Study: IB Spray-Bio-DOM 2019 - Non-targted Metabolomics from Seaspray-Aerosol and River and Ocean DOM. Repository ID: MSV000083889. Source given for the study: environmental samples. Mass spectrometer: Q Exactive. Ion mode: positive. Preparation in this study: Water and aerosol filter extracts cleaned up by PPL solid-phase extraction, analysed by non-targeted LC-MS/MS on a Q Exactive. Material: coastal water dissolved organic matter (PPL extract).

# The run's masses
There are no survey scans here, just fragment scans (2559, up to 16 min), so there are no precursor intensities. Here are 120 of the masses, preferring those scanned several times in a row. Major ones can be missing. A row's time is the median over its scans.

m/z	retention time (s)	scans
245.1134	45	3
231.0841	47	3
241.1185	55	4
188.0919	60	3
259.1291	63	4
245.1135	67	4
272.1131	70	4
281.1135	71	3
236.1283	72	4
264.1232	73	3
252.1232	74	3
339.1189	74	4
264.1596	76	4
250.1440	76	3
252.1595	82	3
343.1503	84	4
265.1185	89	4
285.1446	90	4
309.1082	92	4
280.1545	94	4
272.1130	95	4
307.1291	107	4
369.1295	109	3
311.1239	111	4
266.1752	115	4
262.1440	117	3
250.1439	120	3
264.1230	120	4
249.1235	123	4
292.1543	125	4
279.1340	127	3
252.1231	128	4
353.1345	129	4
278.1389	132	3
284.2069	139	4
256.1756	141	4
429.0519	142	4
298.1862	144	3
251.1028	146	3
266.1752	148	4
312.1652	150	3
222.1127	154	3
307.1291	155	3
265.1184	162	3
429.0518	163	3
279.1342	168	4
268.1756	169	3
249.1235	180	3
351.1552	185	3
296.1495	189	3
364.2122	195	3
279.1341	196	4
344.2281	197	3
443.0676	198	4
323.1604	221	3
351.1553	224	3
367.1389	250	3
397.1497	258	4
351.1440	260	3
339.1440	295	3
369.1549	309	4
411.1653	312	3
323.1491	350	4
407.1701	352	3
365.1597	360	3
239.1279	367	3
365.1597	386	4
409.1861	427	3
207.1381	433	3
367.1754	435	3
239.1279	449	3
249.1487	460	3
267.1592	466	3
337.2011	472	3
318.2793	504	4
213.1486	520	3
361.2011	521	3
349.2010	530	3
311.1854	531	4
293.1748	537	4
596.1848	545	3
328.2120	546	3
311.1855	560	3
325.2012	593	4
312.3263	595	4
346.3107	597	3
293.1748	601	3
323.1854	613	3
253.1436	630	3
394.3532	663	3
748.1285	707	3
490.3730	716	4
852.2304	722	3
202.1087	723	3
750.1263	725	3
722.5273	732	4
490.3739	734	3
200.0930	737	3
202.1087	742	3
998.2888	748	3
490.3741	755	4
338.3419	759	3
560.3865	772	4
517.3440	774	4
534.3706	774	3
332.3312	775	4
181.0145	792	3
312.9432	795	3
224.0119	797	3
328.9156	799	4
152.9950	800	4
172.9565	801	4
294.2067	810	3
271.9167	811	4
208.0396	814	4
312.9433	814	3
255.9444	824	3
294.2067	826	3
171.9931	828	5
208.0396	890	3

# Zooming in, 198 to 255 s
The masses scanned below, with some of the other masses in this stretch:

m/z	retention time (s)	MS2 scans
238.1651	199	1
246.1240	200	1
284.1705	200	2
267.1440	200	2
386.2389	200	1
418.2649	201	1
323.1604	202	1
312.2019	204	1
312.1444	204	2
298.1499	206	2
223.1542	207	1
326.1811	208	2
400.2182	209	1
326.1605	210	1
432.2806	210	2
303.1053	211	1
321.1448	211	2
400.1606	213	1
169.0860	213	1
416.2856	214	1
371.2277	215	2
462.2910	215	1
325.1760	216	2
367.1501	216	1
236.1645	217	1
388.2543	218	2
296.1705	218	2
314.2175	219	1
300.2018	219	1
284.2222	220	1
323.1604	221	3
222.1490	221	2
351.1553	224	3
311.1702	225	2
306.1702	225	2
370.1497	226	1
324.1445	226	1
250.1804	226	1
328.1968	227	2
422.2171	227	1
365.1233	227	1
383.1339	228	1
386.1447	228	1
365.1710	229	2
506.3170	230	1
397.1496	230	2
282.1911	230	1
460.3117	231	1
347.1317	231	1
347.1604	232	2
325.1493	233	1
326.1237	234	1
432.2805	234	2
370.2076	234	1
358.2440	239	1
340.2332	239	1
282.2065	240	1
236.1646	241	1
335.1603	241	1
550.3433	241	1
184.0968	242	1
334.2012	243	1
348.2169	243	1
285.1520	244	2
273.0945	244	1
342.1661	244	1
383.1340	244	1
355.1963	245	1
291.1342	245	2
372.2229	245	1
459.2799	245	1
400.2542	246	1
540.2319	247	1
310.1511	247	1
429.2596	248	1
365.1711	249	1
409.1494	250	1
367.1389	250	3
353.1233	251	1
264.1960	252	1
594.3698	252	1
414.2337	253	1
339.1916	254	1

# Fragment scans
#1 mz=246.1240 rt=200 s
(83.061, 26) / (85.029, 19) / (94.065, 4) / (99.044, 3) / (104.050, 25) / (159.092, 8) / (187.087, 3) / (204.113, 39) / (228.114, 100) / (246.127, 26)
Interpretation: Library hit: 4-Acetamidoantipyrine; C13H15N3O2; [M+H]+; CC(=O)Nc1c(C)n(C)n(-c2ccccc2)c1=O.
Fragment ions:
  246.127: C13H16N3O2+ precursor
  228.114: C13H14N3O+
  204.113: C11H14N3O+
  187.087: C11H11N2O+
  159.092: C10H11N2+
  104.050: C7H6N+
  94.065: C6H8N+
  83.061: C4H7N2+

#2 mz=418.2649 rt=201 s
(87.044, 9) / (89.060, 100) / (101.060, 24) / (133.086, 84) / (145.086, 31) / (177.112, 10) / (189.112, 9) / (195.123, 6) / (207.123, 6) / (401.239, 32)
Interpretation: Likely formula C17H36O10 ([M+NH4]+, ion C17H40NO10+).
Candidates for C17H36O10 [M+NH4]+, with the chance of each:
  OCCOCCOCCOCCOCCOCC(O)COCCOCCO (in silico): 0.08
  OCCOCCOCCOCCOCC(O)COCCOCCOCCO (in silico): 0.07
  something else: 0.85
Fragment ions:
  401.239: C17H37O10+
  207.123: C9H19O5+
  195.123: C8H19O5+
  189.112: C9H17O4+
  177.112: C8H17O4+
  145.086: C7H13O3+
  133.086: C6H13O3+
  101.060: C5H9O2+
  89.060: C4H9O2+
  87.044: C4H7O2+

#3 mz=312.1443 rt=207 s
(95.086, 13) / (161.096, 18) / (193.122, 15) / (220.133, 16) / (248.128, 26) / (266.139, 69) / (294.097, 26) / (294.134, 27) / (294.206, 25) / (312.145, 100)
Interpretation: Tentative: 3-Pyrrolidineacetic acid, 2-carboxy-4-[(1Z,3E,5R)-5-carboxy-1-methyl-1,3-hexadien-1-yl]-, (2S,3S,4S)- (C15H21NO6, [M+H]+), CC(=CC=CC(C)C(=O)O)C1CNC(C(=O)O)C1CC(=O)O, or a close isomer.
Fragment ions:
  312.145: C15H22NO6+ precursor
  294.134: C15H20NO5+
  266.139: C14H20NO4+
  248.128: C14H18NO3+
  220.133: C13H18NO2+
  193.122: C12H17O2+
  161.096: C11H13O+
  95.086: C7H11+

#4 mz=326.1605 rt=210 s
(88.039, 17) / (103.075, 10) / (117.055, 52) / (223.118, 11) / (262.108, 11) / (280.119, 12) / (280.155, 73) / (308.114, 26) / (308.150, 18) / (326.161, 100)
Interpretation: Likely formula C16H23NO6 ([M+H]+, ion C16H24NO6+).
Fragment ions:
  326.161: C16H24NO6+ precursor
  308.150: C16H22NO5+
  280.155: C15H22NO4+
  280.119: C14H18NO5+
  262.108: C14H16NO4+
  223.118: C9H19O6+
  117.055: C5H9O3+
  103.075: C5H11O2+
  88.039: C3H6NO2+

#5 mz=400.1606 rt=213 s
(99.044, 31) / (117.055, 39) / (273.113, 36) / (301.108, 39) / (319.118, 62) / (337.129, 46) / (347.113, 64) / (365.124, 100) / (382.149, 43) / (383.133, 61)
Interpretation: The ion is C18H26NO9+.
Fragment ions:
  383.133: C18H23O9+
  382.149: C18H24NO8+
  365.124: C18H21O8+
  347.113: C18H19O7+
  337.129: C17H21O7+
  319.118: C17H19O6+
  301.108: C17H17O5+
  273.113: C16H17O4+
  117.055: C5H9O3+
  99.044: C5H7O2+

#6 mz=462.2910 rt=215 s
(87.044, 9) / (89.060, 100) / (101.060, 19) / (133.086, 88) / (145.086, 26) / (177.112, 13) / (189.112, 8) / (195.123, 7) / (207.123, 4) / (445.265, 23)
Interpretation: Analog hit: undecaethylene glycol | OCCOCCOCCOCCOCCOCCOCCOCCOCCOCCOCCO | [M+NH4]+ | delta -58.0419 | -C3H6O. Formula C19H40O11, [M+NH4]+. The scaffold is a hypothesis.
Fragment ions:
  445.265: C19H41O11+
  177.112: C8H17O4+
  133.086: C6H13O3+
  89.060: C4H9O2+
  87.044: C4H7O2+

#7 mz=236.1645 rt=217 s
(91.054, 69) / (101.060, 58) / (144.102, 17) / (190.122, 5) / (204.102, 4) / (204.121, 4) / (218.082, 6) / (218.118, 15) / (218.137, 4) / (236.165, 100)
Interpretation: The ion is C14H22NO2+.
Candidates, with the chance of each:
  benzyl-(4-methoxy-4-oxobutyl)-dimethylazanium, COC(=O)CCC[N+](C)(C)Cc1ccccc1 as [M]+: 0.24
  5-(1-phenylpropan-2-ylamino)pentanoic acid, CC(Cc1ccccc1)NCCCCC(=O)O as [M+H]+: 0.05
  something else: 0.71
Fragment ions:
  236.165: C14H22NO2+ precursor
  190.122: C12H16NO+
  144.102: C7H14NO2+
  101.060: C5H9O2+
  91.054: C7H7+

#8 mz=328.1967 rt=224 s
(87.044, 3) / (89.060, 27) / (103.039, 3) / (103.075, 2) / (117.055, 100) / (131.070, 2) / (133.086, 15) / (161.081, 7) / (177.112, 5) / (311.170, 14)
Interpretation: Likely COC(=O)COCCOCCOCCOCCOCCO (C13H26O8, [M+NH4]+).
Candidates for C13H26O8 [M+NH4]+, with the chance of each:
  COC(=O)COCCOCCOCCOCCOCCO: 0.73
  something else: 0.27
Fragment ions:
  311.170: C13H27O8+
  177.112: C8H17O4+
  161.081: C7H13O4+
  133.086: C6H13O3+
  117.055: C5H9O3+
  89.060: C4H9O2+

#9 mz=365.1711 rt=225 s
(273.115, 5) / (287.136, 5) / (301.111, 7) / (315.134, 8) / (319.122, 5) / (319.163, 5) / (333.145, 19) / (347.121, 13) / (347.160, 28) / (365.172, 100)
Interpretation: Best ion formula, uncertain: C18H25N2O6+. This scan alone may not settle the call.

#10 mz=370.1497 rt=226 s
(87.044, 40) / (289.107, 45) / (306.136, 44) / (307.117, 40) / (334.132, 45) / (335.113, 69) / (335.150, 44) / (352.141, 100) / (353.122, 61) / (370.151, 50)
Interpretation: The ion is C17H24NO8+.

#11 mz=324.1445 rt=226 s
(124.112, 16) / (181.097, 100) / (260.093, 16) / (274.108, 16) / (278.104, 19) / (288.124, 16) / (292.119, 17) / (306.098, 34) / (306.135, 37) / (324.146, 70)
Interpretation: Likely formula C16H21NO6 ([M+H]+, ion C16H22NO6+).

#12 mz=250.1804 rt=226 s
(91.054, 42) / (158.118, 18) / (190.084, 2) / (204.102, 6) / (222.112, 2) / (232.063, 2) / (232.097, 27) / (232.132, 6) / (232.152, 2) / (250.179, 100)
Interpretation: Fragments with one fitting formula: 158.118 C8H16NO2+, 91.054 C7H7+.

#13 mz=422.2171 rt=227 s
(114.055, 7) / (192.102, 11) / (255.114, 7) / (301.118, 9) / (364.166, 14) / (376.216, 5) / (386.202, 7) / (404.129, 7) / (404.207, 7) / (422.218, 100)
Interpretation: Likely formula C22H31NO7 ([M+H]+, ion C22H32NO7+).

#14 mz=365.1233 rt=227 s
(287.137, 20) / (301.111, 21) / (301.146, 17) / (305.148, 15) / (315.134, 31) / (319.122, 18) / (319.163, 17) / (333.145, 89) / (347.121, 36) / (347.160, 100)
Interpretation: Best ion formula, uncertain: C18H21O8+. Another ion of the same compound would help confirm this.

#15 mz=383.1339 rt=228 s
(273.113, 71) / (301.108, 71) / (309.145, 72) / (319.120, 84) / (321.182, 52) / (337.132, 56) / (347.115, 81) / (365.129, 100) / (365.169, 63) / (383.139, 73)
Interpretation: Likely formula C18H22O9 ([M+H]+, ion C18H23O9+). This scan alone may not settle the call.
Candidates for C18H22O9 [M+H]+, with the chance of each:
  CC1=CC(=O)OC1C1(C)CC(O)C23COC4C(OC(=O)C(O)C42O)C(O)C13: 0.05
  CC(O)C1OC(=O)C=C2C3(C)C(O)C(O)C(O)C4(C)C(=O)OC(C43)C3OC213: 0.05
  something else: 0.90
Fragment ions:
  301.108: C17H17O5+
  273.113: C16H17O4+

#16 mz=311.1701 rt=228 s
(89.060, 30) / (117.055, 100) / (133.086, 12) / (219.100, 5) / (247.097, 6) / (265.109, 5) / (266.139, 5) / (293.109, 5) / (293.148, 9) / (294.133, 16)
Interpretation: Elutes with scan 8, and together they fit one molecule, C13H26O8, as [M+NH4]+ there and [M+H]+ here. Tentatively COC(=O)COCCOCCOCCOCCOCCO or a related isomer (C13H26O8, [M+H]+).
Candidates for C13H26O8 [M+H]+, with the chance of each:
  COC(=O)COCCOCCOCCOCCOCCO: 0.21
  something else: 0.79
Fragment ions:
  133.086: C6H13O3+
  117.055: C5H9O3+
  89.060: C4H9O2+

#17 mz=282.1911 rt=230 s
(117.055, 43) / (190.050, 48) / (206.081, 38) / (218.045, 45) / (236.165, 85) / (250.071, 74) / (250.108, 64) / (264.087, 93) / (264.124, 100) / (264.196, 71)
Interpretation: The ion is C12H28NO6+. This scan alone may not settle the call.

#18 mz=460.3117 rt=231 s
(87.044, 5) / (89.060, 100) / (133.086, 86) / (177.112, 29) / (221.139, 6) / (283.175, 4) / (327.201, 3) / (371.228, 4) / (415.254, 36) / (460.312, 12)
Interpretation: Tentatively PEG-10EO, CCOCCOCCOCCOCCOCCOCCOCCOCCOCCO (C20H42O10, [M+NH4]+). Class: Organooxygen compounds.
Candidates for C20H42O10 [M+NH4]+, with the chance of each:
  PEG-10EO, CCOCCOCCOCCOCCOCCOCCOCCOCCOCCO: 0.55
  something else: 0.45
Fragment ions:
  460.312: C20H46NO10+ precursor
  415.254: C18H39O10+
  221.139: C10H21O5+
  177.112: C8H17O4+
  133.086: C6H13O3+
  89.060: C4H9O2+
  87.044: C4H7O2+

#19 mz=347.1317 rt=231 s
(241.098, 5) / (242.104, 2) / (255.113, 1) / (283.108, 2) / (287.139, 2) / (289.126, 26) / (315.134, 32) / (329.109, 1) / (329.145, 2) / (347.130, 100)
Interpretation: Best ion formula, uncertain: C13H24NaO9+. Another ion of the same compound would help confirm this.

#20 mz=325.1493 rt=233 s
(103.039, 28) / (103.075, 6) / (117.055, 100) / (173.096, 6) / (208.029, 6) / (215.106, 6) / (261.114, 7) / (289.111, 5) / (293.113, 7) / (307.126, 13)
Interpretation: Tentatively COC(=O)COCCOCCOCCOCCOCC(=O)O or a related isomer (C13H24O9, [M+H]+).
Candidates for C13H24O9 [M+H]+, with the chance of each:
  COC(=O)COCCOCCOCCOCCOCC(=O)O: 0.27
  something else: 0.73
Fragment ions:
  173.096: C12H13O+
  117.055: C5H9O3+
  103.075: C5H11O2+
  103.039: C4H7O3+

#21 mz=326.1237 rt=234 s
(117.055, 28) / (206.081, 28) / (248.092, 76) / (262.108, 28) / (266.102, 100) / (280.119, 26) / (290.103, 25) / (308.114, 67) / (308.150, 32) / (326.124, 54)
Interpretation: Tentatively O=C(O)CCCC(NC(Cc1ccc(O)cc1)C(=O)O)C(=O)O or a related isomer (C15H19NO7, [M+H]+).
Candidates for C15H19NO7 [M+H]+, with the chance of each:
  O=C(O)CCCC(NC(Cc1ccc(O)cc1)C(=O)O)C(=O)O: 0.27
  CC(=O)OC(C)C(NC(Cc1ccc(O)cc1)C(=O)O)C(=O)O: 0.18
  something else: 0.55
Fragment ions:
  326.124: C15H20NO7+ precursor
  308.114: C15H18NO6+
  290.103: C15H16NO5+
  280.119: C14H18NO5+
  266.102: C13H16NO5+
  262.108: C14H16NO4+
  248.092: C13H14NO4+
  206.081: C11H12NO3+
  117.055: C5H9O3+

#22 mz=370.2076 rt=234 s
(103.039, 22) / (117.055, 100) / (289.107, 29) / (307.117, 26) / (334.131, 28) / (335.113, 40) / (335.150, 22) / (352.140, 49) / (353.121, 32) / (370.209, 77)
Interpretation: Fragments with one fitting formula: 117.055 C5H9O3+, 103.039 C4H7O3+.

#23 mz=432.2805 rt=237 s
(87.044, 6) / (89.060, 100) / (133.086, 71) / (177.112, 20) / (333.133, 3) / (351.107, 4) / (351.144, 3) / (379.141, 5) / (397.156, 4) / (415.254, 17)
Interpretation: Likely Nonaethylene glycol, OCCOCCOCCOCCOCCOCCOCCOCCOCCO (C18H38O10, [M+NH4]+). Class: Organooxygen compounds.
Candidates for C18H38O10 [M+NH4]+, with the chance of each:
  Nonaethylene glycol, OCCOCCOCCOCCOCCOCCOCCOCCOCCO: 0.70
  something else: 0.30
Fragment ions:
  415.254: C18H39O10+
  177.112: C8H17O4+
  133.086: C6H13O3+
  89.060: C4H9O2+
  87.044: C4H7O2+

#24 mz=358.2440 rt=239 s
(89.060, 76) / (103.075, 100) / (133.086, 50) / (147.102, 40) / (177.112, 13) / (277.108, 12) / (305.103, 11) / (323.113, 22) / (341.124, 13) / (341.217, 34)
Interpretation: Tentatively COCCOCCOCCOCCOCCOCCOCCO or a related isomer (C15H32O8, [M+NH4]+).
Candidates for C15H32O8 [M+NH4]+, with the chance of each:
  COCCOCCOCCOCCOCCOCCOCCO: 0.40
  something else: 0.60
Fragment ions:
  341.217: C15H33O8+
  177.112: C8H17O4+
  147.102: C7H15O3+
  133.086: C6H13O3+
  103.075: C5H11O2+
  89.060: C4H9O2+

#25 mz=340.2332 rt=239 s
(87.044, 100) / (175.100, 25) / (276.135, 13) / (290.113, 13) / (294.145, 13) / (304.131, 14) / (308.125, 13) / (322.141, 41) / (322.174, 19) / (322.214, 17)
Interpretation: Fragments with one fitting formula: 87.044 C4H7O2+.

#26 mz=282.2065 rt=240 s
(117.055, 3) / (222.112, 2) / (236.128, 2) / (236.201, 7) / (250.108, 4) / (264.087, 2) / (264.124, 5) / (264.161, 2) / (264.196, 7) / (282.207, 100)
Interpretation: Best ion formula, uncertain: C16H28NO3+.

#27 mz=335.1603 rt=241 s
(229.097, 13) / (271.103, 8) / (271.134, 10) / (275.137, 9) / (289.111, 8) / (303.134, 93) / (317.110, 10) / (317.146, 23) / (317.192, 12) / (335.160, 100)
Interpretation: Best ion formula, uncertain: C17H23N2O5+.
Fragment ions:
  335.160: C17H23N2O5+ precursor
  303.134: C16H19N2O4+
  229.097: C13H13N2O2+

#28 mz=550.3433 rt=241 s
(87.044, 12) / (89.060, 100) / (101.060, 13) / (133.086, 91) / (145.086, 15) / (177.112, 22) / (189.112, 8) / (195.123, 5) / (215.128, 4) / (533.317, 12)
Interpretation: Tentatively OCCOCCOCCOCC(COCCOCCO)(COCCOCCO)COCCOCCO or a related isomer (C23H48O13, [M+NH4]+).
Fragment ions:
  533.317: C23H49O13+
  195.123: C8H19O5+
  189.112: C9H17O4+
  177.112: C8H17O4+
  145.086: C7H13O3+
  133.086: C6H13O3+
  101.060: C5H9O2+
  89.060: C4H9O2+
  87.044: C4H7O2+

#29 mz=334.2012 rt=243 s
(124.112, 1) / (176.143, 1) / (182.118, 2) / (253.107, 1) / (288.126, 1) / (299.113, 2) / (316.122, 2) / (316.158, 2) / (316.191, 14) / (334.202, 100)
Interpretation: Likely formula C19H27NO4 ([M+H]+, ion C19H28NO4+).
Fragment ions:
  334.202: C19H28NO4+ precursor
  316.191: C19H26NO3+
  182.118: C10H16NO2+
  176.143: C12H18N+
  124.112: C8H14N+

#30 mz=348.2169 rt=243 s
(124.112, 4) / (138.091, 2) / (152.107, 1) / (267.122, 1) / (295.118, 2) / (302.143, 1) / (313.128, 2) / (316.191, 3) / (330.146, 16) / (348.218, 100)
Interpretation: Best ion formula, uncertain: C20H30NO4+.

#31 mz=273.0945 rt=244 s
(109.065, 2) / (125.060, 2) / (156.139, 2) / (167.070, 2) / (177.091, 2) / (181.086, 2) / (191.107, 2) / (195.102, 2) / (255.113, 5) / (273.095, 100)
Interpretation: Best ion formula, uncertain: C10H18NaO7+. Another ion of the same compound would help confirm this.
Fragment ions:
  273.095: C10H18NaO7+ precursor
  181.086: C10H13O3+
  167.070: C9H11O3+
  125.060: C7H9O2+
  109.065: C7H9O+

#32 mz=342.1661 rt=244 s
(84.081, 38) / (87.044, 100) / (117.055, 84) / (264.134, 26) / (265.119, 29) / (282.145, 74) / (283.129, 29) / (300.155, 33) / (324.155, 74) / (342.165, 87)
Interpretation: Best ion formula, uncertain: C15H24N3O6+.
Fragment ions:
  342.165: C15H24N3O6+ precursor
  300.155: C13H22N3O5+
  283.129: C13H19N2O5+
  282.145: C13H20N3O4+
  265.119: C13H17N2O4+
  264.134: C13H18N3O3+
  117.055: C5H9O3+
  87.044: C4H7O2+
  84.081: C5H10N+

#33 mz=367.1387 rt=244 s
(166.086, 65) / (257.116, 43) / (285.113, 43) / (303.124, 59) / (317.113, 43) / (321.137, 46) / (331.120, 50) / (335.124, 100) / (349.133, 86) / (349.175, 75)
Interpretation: Likely formula C18H22O8 ([M+H]+, ion C18H23O8+).

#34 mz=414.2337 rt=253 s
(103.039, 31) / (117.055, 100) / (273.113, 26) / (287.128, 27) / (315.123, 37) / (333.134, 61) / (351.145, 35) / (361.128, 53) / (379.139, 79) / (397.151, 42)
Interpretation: Fragments with one fitting formula: 117.055 C5H9O3+, 103.039 C4H7O3+.

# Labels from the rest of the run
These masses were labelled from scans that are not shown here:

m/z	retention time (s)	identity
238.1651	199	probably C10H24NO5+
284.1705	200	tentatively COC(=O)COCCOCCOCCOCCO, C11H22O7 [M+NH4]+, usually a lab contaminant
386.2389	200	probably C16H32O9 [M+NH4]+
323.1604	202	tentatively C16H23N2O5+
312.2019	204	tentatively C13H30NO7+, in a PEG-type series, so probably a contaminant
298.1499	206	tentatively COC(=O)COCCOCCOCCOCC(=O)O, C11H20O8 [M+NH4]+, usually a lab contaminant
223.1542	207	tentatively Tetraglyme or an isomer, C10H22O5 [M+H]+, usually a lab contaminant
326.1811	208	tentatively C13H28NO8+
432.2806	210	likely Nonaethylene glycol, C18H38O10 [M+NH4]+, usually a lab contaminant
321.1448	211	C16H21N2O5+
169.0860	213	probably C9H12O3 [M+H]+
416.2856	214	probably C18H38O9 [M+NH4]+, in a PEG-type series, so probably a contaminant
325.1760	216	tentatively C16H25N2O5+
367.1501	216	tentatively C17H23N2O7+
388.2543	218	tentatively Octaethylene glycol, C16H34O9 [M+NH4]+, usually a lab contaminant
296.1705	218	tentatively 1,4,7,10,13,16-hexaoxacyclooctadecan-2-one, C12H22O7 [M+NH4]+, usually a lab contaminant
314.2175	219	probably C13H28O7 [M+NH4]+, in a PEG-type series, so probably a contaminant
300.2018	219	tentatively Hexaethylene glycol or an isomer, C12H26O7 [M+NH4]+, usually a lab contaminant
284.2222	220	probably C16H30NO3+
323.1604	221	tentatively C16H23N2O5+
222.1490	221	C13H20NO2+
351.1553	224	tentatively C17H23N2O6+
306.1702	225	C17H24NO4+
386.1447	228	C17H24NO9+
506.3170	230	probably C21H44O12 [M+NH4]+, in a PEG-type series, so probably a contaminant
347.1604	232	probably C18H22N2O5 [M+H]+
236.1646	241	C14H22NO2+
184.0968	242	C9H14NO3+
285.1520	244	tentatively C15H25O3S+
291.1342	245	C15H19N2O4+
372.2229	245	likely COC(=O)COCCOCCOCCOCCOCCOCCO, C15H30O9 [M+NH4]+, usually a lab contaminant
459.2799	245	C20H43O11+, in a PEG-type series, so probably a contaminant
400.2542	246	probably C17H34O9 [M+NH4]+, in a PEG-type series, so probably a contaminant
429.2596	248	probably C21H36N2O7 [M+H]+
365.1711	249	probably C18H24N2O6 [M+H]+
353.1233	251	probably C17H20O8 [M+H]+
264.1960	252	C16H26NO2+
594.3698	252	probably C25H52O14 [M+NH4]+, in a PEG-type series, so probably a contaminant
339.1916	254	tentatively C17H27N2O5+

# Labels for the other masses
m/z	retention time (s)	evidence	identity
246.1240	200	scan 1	putatively 4-Acetamidoantipyrine, C13H15N3O2 [M+H]+
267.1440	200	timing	probably [M+H]+ of the molecule that gives 284.1705 (tentatively COC(=O)COCCOCCOCCOCCO), usually a lab contaminant
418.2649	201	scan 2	probably C17H36O10 [M+NH4]+, in a PEG-type series, so probably a contaminant
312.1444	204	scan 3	tentatively 3-Pyrrolidineacetic acid, 2-carboxy-4-[(1Z,3E,5R)-5-carboxy-1-methyl-1,3-hexadien-1-yl]-, (2S,3S,4S)- or an isomer, C15H21NO6 [M+H]+
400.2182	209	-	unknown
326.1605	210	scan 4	probably C16H23NO6 [M+H]+
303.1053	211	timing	probably [M+Na]+ of the molecule that gives 298.1499 (tentatively COC(=O)COCCOCCOCCOCC(=O)O), usually a lab contaminant
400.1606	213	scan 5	C18H26NO9+
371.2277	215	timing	probably [M+H]+ of the molecule that gives 388.2543 (tentatively Octaethylene glycol), usually a lab contaminant
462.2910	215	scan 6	probably C19H40O11 [M+NH4]+, in a PEG-type series, so probably a contaminant
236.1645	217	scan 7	C14H22NO2+
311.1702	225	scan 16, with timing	probably [M+H]+ of the molecule that gives 328.1968 (likely COC(=O)COCCOCCOCCOCCOCCO), usually a lab contaminant
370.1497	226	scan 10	probably C17H24NO8+
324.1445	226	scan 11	probably C16H21NO6 [M+H]+
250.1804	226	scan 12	unknown
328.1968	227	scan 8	likely COC(=O)COCCOCCOCCOCCOCCO, C13H26O8 [M+NH4]+, usually a lab contaminant
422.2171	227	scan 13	probably C22H31NO7 [M+H]+
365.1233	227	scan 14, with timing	probably [M+H-H2O]+ of the molecule that gives 383.1339 (C18H22O9)
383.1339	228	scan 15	probably C18H22O9 [M+H]+
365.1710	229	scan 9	tentatively C18H25N2O6+
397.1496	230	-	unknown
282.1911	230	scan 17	probably C12H28NO6+
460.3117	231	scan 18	tentatively PEG-10EO, C20H42O10 [M+NH4]+, usually a lab contaminant
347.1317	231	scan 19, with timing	probably [M+Na]+ of the molecule that gives 325.1493 (tentatively COC(=O)COCCOCCOCCOCCOCC(=O)O or an isomer), usually a lab contaminant
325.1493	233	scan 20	tentatively COC(=O)COCCOCCOCCOCCOCC(=O)O or an isomer, C13H24O9 [M+H]+, usually a lab contaminant
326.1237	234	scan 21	tentatively O=C(O)CCCC(NC(Cc1ccc(O)cc1)C(=O)O)C(=O)O or an isomer, C15H19NO7 [M+H]+
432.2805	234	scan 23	likely Nonaethylene glycol, C18H38O10 [M+NH4]+, usually a lab contaminant
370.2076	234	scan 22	unknown
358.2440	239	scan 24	tentatively COCCOCCOCCOCCOCCOCCOCCO or an isomer, C15H32O8 [M+NH4]+, usually a lab contaminant
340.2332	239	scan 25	unknown
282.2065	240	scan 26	tentatively C16H28NO3+
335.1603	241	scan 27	tentatively C17H23N2O5+
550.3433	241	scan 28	tentatively OCCOCCOCCOCC(COCCOCCO)(COCCOCCO)COCCOCCO or an isomer, C23H48O13 [M+NH4]+, usually a lab contaminant
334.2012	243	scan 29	probably C19H27NO4 [M+H]+
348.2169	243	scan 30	tentatively C20H30NO4+
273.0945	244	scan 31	tentatively C10H18NaO7+
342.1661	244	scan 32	tentatively C15H24N3O6+
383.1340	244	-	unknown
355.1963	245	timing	probably [M+H]+ of the molecule that gives 372.2229 (likely COC(=O)COCCOCCOCCOCCOCCOCCO), usually a lab contaminant
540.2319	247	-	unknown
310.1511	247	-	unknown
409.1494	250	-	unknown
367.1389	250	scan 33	probably C18H22O8 [M+H]+
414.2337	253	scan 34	unknown

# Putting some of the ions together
- At 200 s, 2 masses probably come from one molecule, tentatively COC(=O)COCCOCCOCCOCCO (C11H22O7), usually a lab contaminant: 284.1705 [M+NH4]+ and 267.1440 [M+H]+.
- At 206 s, 2 masses probably come from one molecule, tentatively COC(=O)COCCOCCOCCOCC(=O)O (C11H20O8), usually a lab contaminant: 298.1499 [M+NH4]+ and 303.1053 [M+Na]+.
- At 218 s, 2 masses probably come from one molecule, tentatively Octaethylene glycol (C16H34O9), usually a lab contaminant: 388.2543 [M+NH4]+ and 371.2277 [M+H]+.
- At 227 s, 2 masses probably come from one molecule, likely COC(=O)COCCOCCOCCOCCOCCO (C13H26O8), usually a lab contaminant: 328.1968 [M+NH4]+ and 311.1702 [M+H]+.
- At 228 s, 2 masses probably come from one molecule, C18H22O9: 383.1339 [M+H]+ and 365.1233 [M+H-H2O]+.
- At 233 s, 2 masses probably come from one molecule, tentatively COC(=O)COCCOCCOCCOCCOCC(=O)O or an isomer (C13H24O9), usually a lab contaminant: 325.1493 [M+H]+ and 347.1317 [M+Na]+.
- At 245 s, 2 masses probably come from one molecule, likely COC(=O)COCCOCCOCCOCCOCCOCCO (C15H30O9), usually a lab contaminant: 372.2229 [M+NH4]+ and 355.1963 [M+H]+.